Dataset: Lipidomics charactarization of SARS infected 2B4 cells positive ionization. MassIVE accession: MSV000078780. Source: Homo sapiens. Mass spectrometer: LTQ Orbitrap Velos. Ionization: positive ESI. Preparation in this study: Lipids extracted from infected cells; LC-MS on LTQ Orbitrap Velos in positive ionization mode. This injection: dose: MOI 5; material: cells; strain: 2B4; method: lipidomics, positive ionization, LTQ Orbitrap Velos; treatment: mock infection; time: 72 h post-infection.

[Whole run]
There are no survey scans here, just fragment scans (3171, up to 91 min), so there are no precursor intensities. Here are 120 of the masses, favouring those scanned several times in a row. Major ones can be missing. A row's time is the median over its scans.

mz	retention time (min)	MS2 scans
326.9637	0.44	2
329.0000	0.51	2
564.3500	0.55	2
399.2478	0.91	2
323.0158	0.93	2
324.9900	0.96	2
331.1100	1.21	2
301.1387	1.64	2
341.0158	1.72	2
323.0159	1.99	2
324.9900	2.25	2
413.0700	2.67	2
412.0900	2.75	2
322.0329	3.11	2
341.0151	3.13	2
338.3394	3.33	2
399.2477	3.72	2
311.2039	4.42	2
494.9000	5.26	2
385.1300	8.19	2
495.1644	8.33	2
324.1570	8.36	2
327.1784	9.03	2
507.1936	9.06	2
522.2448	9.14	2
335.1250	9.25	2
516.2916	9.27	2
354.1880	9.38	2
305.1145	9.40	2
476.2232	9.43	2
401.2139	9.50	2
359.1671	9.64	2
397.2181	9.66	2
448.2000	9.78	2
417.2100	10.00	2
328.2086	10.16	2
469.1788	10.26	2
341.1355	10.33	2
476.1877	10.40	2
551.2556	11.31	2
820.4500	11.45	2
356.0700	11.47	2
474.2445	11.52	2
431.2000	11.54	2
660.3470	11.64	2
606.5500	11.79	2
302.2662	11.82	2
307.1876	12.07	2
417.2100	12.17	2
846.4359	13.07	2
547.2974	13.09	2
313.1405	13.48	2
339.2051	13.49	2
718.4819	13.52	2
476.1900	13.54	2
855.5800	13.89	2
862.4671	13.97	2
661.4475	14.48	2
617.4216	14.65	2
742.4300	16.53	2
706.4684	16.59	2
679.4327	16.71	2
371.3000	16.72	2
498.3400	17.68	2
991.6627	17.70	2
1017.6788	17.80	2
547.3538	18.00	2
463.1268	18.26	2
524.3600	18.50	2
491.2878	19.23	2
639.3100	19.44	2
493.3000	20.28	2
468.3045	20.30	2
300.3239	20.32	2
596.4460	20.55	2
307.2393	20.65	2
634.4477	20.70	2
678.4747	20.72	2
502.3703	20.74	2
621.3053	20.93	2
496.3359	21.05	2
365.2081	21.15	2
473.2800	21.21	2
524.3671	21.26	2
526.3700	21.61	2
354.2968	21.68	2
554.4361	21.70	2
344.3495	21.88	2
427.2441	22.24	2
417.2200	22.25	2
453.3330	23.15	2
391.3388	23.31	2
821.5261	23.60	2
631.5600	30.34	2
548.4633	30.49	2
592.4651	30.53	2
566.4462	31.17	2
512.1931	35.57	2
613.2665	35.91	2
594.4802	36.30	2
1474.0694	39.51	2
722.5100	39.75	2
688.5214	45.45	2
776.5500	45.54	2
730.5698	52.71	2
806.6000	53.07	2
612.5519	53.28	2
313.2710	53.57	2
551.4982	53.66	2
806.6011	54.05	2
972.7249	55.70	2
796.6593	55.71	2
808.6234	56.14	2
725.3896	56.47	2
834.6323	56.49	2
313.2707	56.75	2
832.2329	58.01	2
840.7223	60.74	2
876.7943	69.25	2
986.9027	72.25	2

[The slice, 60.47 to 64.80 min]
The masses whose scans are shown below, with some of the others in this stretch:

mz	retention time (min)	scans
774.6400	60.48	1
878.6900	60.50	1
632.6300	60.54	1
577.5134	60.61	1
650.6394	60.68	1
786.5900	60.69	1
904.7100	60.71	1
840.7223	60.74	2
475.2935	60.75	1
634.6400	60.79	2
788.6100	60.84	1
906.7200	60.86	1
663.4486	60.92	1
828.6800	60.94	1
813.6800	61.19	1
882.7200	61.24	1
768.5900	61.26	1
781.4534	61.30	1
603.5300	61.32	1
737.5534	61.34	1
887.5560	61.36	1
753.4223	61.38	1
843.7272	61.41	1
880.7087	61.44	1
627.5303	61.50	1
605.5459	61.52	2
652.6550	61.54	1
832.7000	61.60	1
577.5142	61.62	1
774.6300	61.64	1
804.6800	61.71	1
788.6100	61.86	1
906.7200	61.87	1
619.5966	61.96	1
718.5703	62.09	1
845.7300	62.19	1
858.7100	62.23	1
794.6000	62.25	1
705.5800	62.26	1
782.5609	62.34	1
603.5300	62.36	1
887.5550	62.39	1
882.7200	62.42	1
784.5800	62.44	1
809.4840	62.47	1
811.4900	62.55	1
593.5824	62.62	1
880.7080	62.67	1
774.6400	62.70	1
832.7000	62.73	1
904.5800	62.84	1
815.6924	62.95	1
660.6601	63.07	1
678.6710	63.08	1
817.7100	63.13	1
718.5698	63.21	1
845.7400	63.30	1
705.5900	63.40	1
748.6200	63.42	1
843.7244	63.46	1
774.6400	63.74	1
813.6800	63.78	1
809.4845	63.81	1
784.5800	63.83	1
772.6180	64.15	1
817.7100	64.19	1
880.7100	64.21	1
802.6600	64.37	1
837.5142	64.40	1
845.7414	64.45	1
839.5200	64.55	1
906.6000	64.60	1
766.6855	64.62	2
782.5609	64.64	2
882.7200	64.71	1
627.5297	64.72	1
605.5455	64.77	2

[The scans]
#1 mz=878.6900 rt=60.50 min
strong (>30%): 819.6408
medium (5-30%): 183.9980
Tentative composition C52H97NO7P+. This scan alone may not settle the call.
Peak formulas, by exact mass:
  819.6408 = C49H90NO6P+•

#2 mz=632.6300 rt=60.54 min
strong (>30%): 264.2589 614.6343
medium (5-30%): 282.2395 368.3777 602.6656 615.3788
Composition C42H82NO2+; not identified further. This scan alone may not settle the call. Much of the strong signal is not assigned to this ion.

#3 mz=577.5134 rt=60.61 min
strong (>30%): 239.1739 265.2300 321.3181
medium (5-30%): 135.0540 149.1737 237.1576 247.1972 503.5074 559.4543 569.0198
Composition C37H69O4+; not identified further. This scan alone may not settle the call.

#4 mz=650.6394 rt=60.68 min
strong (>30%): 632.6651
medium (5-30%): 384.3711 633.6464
Tentative composition C42H84NO3+. This scan alone may not settle the call. Much of the strong signal is not assigned to this ion.

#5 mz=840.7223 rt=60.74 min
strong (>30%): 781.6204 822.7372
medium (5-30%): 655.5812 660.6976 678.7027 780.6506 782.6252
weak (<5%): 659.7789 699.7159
Tentative composition C50H98NO8+. Much of the strong signal is not assigned to this ion.

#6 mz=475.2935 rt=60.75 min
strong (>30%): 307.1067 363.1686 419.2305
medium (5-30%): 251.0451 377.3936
Likely formula C28H43O4P ([M+H]+, ion C28H44O4P+).
Peak formulas, by exact mass:
  251.0451 = C12H12O4P+
  307.1067 = C16H20O4P+
  363.1686 = C20H28O4P+
  419.2305 = C24H36O4P+
Ranked candidates for C28H43O4P [M+H]+:
  36% bis(2,4-ditert-butylphenyl) hydrogen phosphate, CC(C)(C)c1ccc(OP(=O)(O)Oc2ccc(C(C)(C)C)cc2C(C)(C)C)c(C(C)(C)C)c1
  64% not listed

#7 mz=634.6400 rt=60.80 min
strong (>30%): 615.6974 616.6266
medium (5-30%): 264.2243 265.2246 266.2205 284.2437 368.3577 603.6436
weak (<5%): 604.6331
Likely inorganic or metal-containing ion. This scan alone may not settle the call.

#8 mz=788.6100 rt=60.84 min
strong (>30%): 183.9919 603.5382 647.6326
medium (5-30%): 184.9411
Tentative composition C44H87NO8P+. This scan alone may not settle the call.

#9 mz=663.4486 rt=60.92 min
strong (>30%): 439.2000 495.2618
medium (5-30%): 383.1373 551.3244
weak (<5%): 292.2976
[M+H]+ of C42H63O4P; probably Tris(2,4-di-tert-butylphenyl)phosphate, CC(C)(C)c1ccc(OP(=O)(Oc2ccc(C(C)(C)C)cc2C(C)(C)C)Oc2ccc(C(C)(C)C)cc2C(C)(C)C)c(C(C)(C)C)c1 or a near isomer.
Peak formulas, by exact mass:
  383.1373 = C22H24O4P+
  439.2000 = C26H32O4P+
  495.2618 = C30H40O4P+
  551.3244 = C34H48O4P+
Ranked candidates for C42H63O4P [M+H]+:
  43% Tris(2,4-di-tert-butylphenyl)phosphate, CC(C)(C)c1ccc(OP(=O)(Oc2ccc(C(C)(C)C)cc2C(C)(C)C)Oc2ccc(C(C)(C)C)cc2C(C)(C)C)c(C(C)(C)C)c1
  3% tris(3,5-ditert-butylphenyl) phosphate, CC(C)(C)c1cc(OP(=O)(Oc2cc(C(C)(C)C)cc(C(C)(C)C)c2)Oc2cc(C(C)(C)C)cc(C(C)(C)C)c2)cc(C(C)(C)C)c1
  54% not listed

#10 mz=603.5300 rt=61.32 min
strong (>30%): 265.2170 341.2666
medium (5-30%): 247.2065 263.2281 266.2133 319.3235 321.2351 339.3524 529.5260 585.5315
Tentative composition C39H71O4+.

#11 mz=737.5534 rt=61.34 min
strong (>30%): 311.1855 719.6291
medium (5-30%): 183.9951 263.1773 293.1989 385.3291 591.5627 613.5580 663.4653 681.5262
Tentative composition C42H78N2O6P+. This scan alone may not settle the call.

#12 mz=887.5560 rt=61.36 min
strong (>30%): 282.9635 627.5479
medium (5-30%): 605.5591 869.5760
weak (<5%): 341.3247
A weak lead: PI 38:4, C47H83O13P, [M+H]+. This scan alone may not settle the call.
Peak formulas, by exact mass:
  627.5479 = C45H71O+

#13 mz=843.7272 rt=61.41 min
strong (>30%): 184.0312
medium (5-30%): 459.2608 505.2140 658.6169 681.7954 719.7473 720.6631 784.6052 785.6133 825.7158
Tentative composition C49H100N2O6P+. This scan alone may not settle the call.

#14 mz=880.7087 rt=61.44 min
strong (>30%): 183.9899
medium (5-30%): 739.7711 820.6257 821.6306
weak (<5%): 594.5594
Tentative composition C52H99NO7P+. This scan alone may not settle the call.
Peak formulas, by exact mass:
  183.9899 = C7H5O4P+•

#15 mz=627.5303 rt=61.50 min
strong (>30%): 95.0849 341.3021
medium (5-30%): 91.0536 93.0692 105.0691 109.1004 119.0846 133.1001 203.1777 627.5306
Likely formula C41H72O5 ([M+H-H2O]+, ion C41H71O4+). Likely class: Glycerolipids.
Peak formulas, by exact mass:
  91.0536 = C7H7+
  93.0692 = C7H9+
  95.0849 = C7H11+
  105.0691 = C8H9+
  109.1004 = C8H13+
  119.0846 = C9H11+
  133.1001 = C10H13+
  203.1777 = C15H23+
  341.3021 = C21H41O3+
  627.5306 = C41H71O4+ precursor

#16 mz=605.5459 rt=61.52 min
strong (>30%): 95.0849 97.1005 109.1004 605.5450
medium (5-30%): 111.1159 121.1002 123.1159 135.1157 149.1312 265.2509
Likely formula C39H74O5 ([M+H-H2O]+, ion C39H73O4+). Likely class: Glycerolipids.
Peak formulas, by exact mass:
  95.0849 = C7H11+
  97.1005 = C7H13+
  109.1004 = C8H13+
  111.1159 = C8H15+
  121.1002 = C9H13+
  123.1159 = C9H15+
  135.1157 = C10H15+
  149.1312 = C11H17+
  265.2509 = C18H33O+
  605.5450 = C39H73O4+ precursor

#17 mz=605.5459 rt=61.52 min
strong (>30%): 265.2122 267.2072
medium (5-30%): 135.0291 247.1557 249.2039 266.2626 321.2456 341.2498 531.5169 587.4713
Composition C39H73O4+; not identified further. This scan alone may not settle the call.

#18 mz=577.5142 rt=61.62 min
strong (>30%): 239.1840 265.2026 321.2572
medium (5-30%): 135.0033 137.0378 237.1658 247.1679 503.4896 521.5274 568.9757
Composition C37H69O4+; not identified further. This scan alone may not settle the call.

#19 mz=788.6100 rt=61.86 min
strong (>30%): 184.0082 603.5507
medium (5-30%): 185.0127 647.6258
Tentative composition C44H87NO8P+. This scan alone may not settle the call.

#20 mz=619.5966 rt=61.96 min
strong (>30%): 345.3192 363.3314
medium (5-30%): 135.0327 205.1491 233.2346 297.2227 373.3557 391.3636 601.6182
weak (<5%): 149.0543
Tentative composition C41H79O3+. This ion alone may not settle the call. Much of the strong signal is not assigned to this ion.

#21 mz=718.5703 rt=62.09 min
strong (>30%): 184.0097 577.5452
Tentative composition C40H81NO7P+. This scan alone may not settle the call. Much of the strong signal is not assigned to this ion.

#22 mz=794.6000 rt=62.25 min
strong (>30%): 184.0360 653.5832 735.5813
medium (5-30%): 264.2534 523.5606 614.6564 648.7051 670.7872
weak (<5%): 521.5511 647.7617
Tentative composition C46H85NO7P+.
Peak formulas, by exact mass:
  184.0360 = C4H11NO5P+
  614.6564 = C43H84N+
  653.5832 = C44H77O3+

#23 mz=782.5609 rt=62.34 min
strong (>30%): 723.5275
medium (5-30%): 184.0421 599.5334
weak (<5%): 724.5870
Composition C42H82NNaO8P+; not identified further. This scan alone may not settle the call.

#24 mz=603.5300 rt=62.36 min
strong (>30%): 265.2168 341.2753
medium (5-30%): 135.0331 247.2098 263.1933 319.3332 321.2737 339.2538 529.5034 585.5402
Composition C39H71O4+; not identified further. This scan alone may not settle the call.

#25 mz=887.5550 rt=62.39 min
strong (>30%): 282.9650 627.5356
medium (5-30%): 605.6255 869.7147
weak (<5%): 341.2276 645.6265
Tentative composition C47H84O13P+. This scan alone may not settle the call.

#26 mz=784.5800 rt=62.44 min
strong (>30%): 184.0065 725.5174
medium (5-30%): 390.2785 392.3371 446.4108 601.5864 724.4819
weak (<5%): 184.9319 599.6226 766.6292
Tentative composition C44H83NO8P+. This scan alone may not settle the call.

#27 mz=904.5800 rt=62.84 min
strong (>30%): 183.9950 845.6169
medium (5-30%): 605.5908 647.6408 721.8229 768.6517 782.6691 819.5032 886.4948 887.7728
Tentative composition C47H87NO13P+. This scan alone may not settle the call.

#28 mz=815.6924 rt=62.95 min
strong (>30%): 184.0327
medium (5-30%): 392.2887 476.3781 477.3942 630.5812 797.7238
Tentative composition C47H96N2O6P+. This scan alone may not settle the call.

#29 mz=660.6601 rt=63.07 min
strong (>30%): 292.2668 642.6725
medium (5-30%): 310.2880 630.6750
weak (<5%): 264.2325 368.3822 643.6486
Composition C44H86NO2+; not identified further. This scan alone may not settle the call. Much of the strong signal is not assigned to this ion.

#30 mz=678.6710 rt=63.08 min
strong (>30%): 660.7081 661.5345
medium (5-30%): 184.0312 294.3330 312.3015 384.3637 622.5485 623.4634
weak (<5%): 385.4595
Tentative composition C44H88NO3+. This scan alone may not settle the call.

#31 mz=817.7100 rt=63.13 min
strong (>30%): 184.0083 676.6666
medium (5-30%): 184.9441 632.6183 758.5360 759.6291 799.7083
Composition C47H98N2O6P+; not identified further. This scan alone may not settle the call.

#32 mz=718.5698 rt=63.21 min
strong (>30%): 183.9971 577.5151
Tentative composition C40H81NO7P+. This scan alone may not settle the call. Much of the strong signal is not assigned to this ion.

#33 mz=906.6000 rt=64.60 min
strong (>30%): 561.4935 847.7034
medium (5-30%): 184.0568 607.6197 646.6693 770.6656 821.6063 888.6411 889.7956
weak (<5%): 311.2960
Tentative composition C47H89NO13P+. Much of the strong signal is not assigned to this ion.

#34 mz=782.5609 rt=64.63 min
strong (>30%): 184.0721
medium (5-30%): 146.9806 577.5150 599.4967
Composition C42H82NNaO8P+; not identified further.
Peak formulas, by exact mass:
  146.9806 = C2H5NaO4P+
  577.5150 = C37H69O4+

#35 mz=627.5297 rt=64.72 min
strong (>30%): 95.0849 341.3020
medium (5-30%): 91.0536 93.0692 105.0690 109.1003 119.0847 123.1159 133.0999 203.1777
Likely formula C41H72O5 ([M+H-H2O]+, ion C41H71O4+). Likely class: Glycerolipids.
Peak formulas, by exact mass:
  91.0536 = C7H7+
  93.0692 = C7H9+
  95.0849 = C7H11+
  105.0690 = C8H9+
  109.1003 = C8H13+
  119.0847 = C9H11+
  123.1159 = C9H15+
  133.0999 = C10H13+
  203.1777 = C15H23+
  341.3020 = C21H41O3+

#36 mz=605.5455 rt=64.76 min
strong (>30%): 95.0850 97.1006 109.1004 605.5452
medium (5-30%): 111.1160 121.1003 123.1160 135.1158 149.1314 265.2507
Likely formula C39H74O5 ([M+H-H2O]+, ion C39H73O4+).
Peak formulas, by exact mass:
  95.0850 = C7H11+
  97.1006 = C7H13+
  109.1004 = C8H13+
  111.1160 = C8H15+
  121.1003 = C9H13+
  123.1160 = C9H15+
  135.1158 = C10H15+
  149.1314 = C11H17+
  265.2507 = C18H33O+
  605.5452 = C39H73O4+ precursor

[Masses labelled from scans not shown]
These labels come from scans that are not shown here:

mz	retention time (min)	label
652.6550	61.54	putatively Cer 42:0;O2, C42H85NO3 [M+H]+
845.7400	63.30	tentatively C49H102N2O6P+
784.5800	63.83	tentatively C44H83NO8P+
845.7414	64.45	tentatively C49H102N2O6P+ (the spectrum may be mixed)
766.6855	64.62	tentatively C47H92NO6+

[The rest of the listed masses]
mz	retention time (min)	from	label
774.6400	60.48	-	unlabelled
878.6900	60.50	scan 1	tentatively C52H97NO7P+
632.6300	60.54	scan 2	probably C42H82NO2+ (the spectrum may be mixed)
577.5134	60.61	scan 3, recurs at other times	probably C37H69O4+ (perhaps background, or a peak's tail)
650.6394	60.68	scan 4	tentatively C42H84NO3+ (the spectrum may be mixed)
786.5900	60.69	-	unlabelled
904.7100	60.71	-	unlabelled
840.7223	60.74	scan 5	tentatively C50H98NO8+ (the spectrum may be mixed)
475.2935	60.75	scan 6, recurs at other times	probably C28H43O4P [M+H]+ (perhaps background, or a peak's tail)
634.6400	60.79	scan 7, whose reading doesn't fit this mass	unlabelled
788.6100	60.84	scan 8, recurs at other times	tentatively C44H87NO8P+ (perhaps background, or a peak's tail)
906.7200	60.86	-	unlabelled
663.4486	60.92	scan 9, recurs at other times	likely Tris(2,4-di-tert-butylphenyl)phosphate or an isomer, C42H63O4P [M+H]+, usually a lab contaminant (perhaps background, or a peak's tail)
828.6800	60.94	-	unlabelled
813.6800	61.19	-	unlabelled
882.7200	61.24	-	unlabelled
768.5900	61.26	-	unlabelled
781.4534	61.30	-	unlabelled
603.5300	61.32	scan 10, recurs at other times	tentatively C39H71O4+ (perhaps background, or a peak's tail)
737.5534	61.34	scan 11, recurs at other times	tentatively C42H78N2O6P+ (perhaps background, or a peak's tail)
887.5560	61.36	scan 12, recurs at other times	tentatively PI 38:4, C47H83O13P [M+H]+ (perhaps background, or a peak's tail)
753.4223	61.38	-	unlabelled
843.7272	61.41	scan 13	tentatively C49H100N2O6P+
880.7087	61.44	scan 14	tentatively C52H99NO7P+
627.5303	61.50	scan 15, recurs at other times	probably C41H72O5 [M+H-H2O]+ (perhaps background, or a peak's tail)
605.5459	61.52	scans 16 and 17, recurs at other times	probably C39H74O5 [M+H-H2O]+ (perhaps background, or a peak's tail)
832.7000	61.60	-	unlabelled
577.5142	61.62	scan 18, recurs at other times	probably C37H69O4+ (perhaps background, or a peak's tail)
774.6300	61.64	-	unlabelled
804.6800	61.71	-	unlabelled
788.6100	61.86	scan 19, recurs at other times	tentatively C44H87NO8P+ (perhaps background, or a peak's tail)
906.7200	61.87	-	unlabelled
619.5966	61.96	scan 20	tentatively C41H79O3+ (the spectrum may be mixed)
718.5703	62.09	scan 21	tentatively C40H81NO7P+ (the spectrum may be mixed)
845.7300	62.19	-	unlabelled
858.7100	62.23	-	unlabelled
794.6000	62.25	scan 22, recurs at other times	tentatively C46H85NO7P+ (perhaps background, or a peak's tail)
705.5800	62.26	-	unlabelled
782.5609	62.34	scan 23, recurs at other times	probably C42H82NNaO8P+ (perhaps background, or a peak's tail)
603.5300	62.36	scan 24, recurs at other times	probably C39H71O4+ (perhaps background, or a peak's tail)
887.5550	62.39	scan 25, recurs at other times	tentatively C47H84O13P+ (perhaps background, or a peak's tail)
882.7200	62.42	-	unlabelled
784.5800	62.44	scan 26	tentatively C44H83NO8P+
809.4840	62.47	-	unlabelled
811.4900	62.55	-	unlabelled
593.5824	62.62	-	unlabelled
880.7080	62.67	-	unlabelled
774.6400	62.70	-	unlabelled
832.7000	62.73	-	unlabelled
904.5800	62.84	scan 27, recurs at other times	tentatively C47H87NO13P+ (perhaps background, or a peak's tail)
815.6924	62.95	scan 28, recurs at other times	tentatively C47H96N2O6P+ (perhaps background, or a peak's tail)
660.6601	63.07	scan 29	probably C44H86NO2+ (the spectrum may be mixed)
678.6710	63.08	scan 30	tentatively C44H88NO3+
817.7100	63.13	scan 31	probably C47H98N2O6P+
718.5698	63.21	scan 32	tentatively C40H81NO7P+ (the spectrum may be mixed)
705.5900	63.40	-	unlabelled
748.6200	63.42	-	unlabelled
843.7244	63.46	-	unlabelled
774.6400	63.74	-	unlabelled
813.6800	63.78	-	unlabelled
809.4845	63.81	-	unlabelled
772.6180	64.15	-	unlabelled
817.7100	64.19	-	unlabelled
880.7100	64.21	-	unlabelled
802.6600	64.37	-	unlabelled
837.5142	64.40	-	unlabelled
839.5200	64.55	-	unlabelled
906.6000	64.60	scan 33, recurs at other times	tentatively C47H89NO13P+ (the spectrum may be mixed) (perhaps background, or a peak's tail)
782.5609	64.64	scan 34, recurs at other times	C42H82NNaO8P+ (perhaps background, or a peak's tail)
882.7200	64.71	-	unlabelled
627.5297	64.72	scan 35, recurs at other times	probably C41H72O5 [M+H-H2O]+ (perhaps background, or a peak's tail)
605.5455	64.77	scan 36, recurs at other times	probably C39H74O5 [M+H-H2O]+ (perhaps background, or a peak's tail)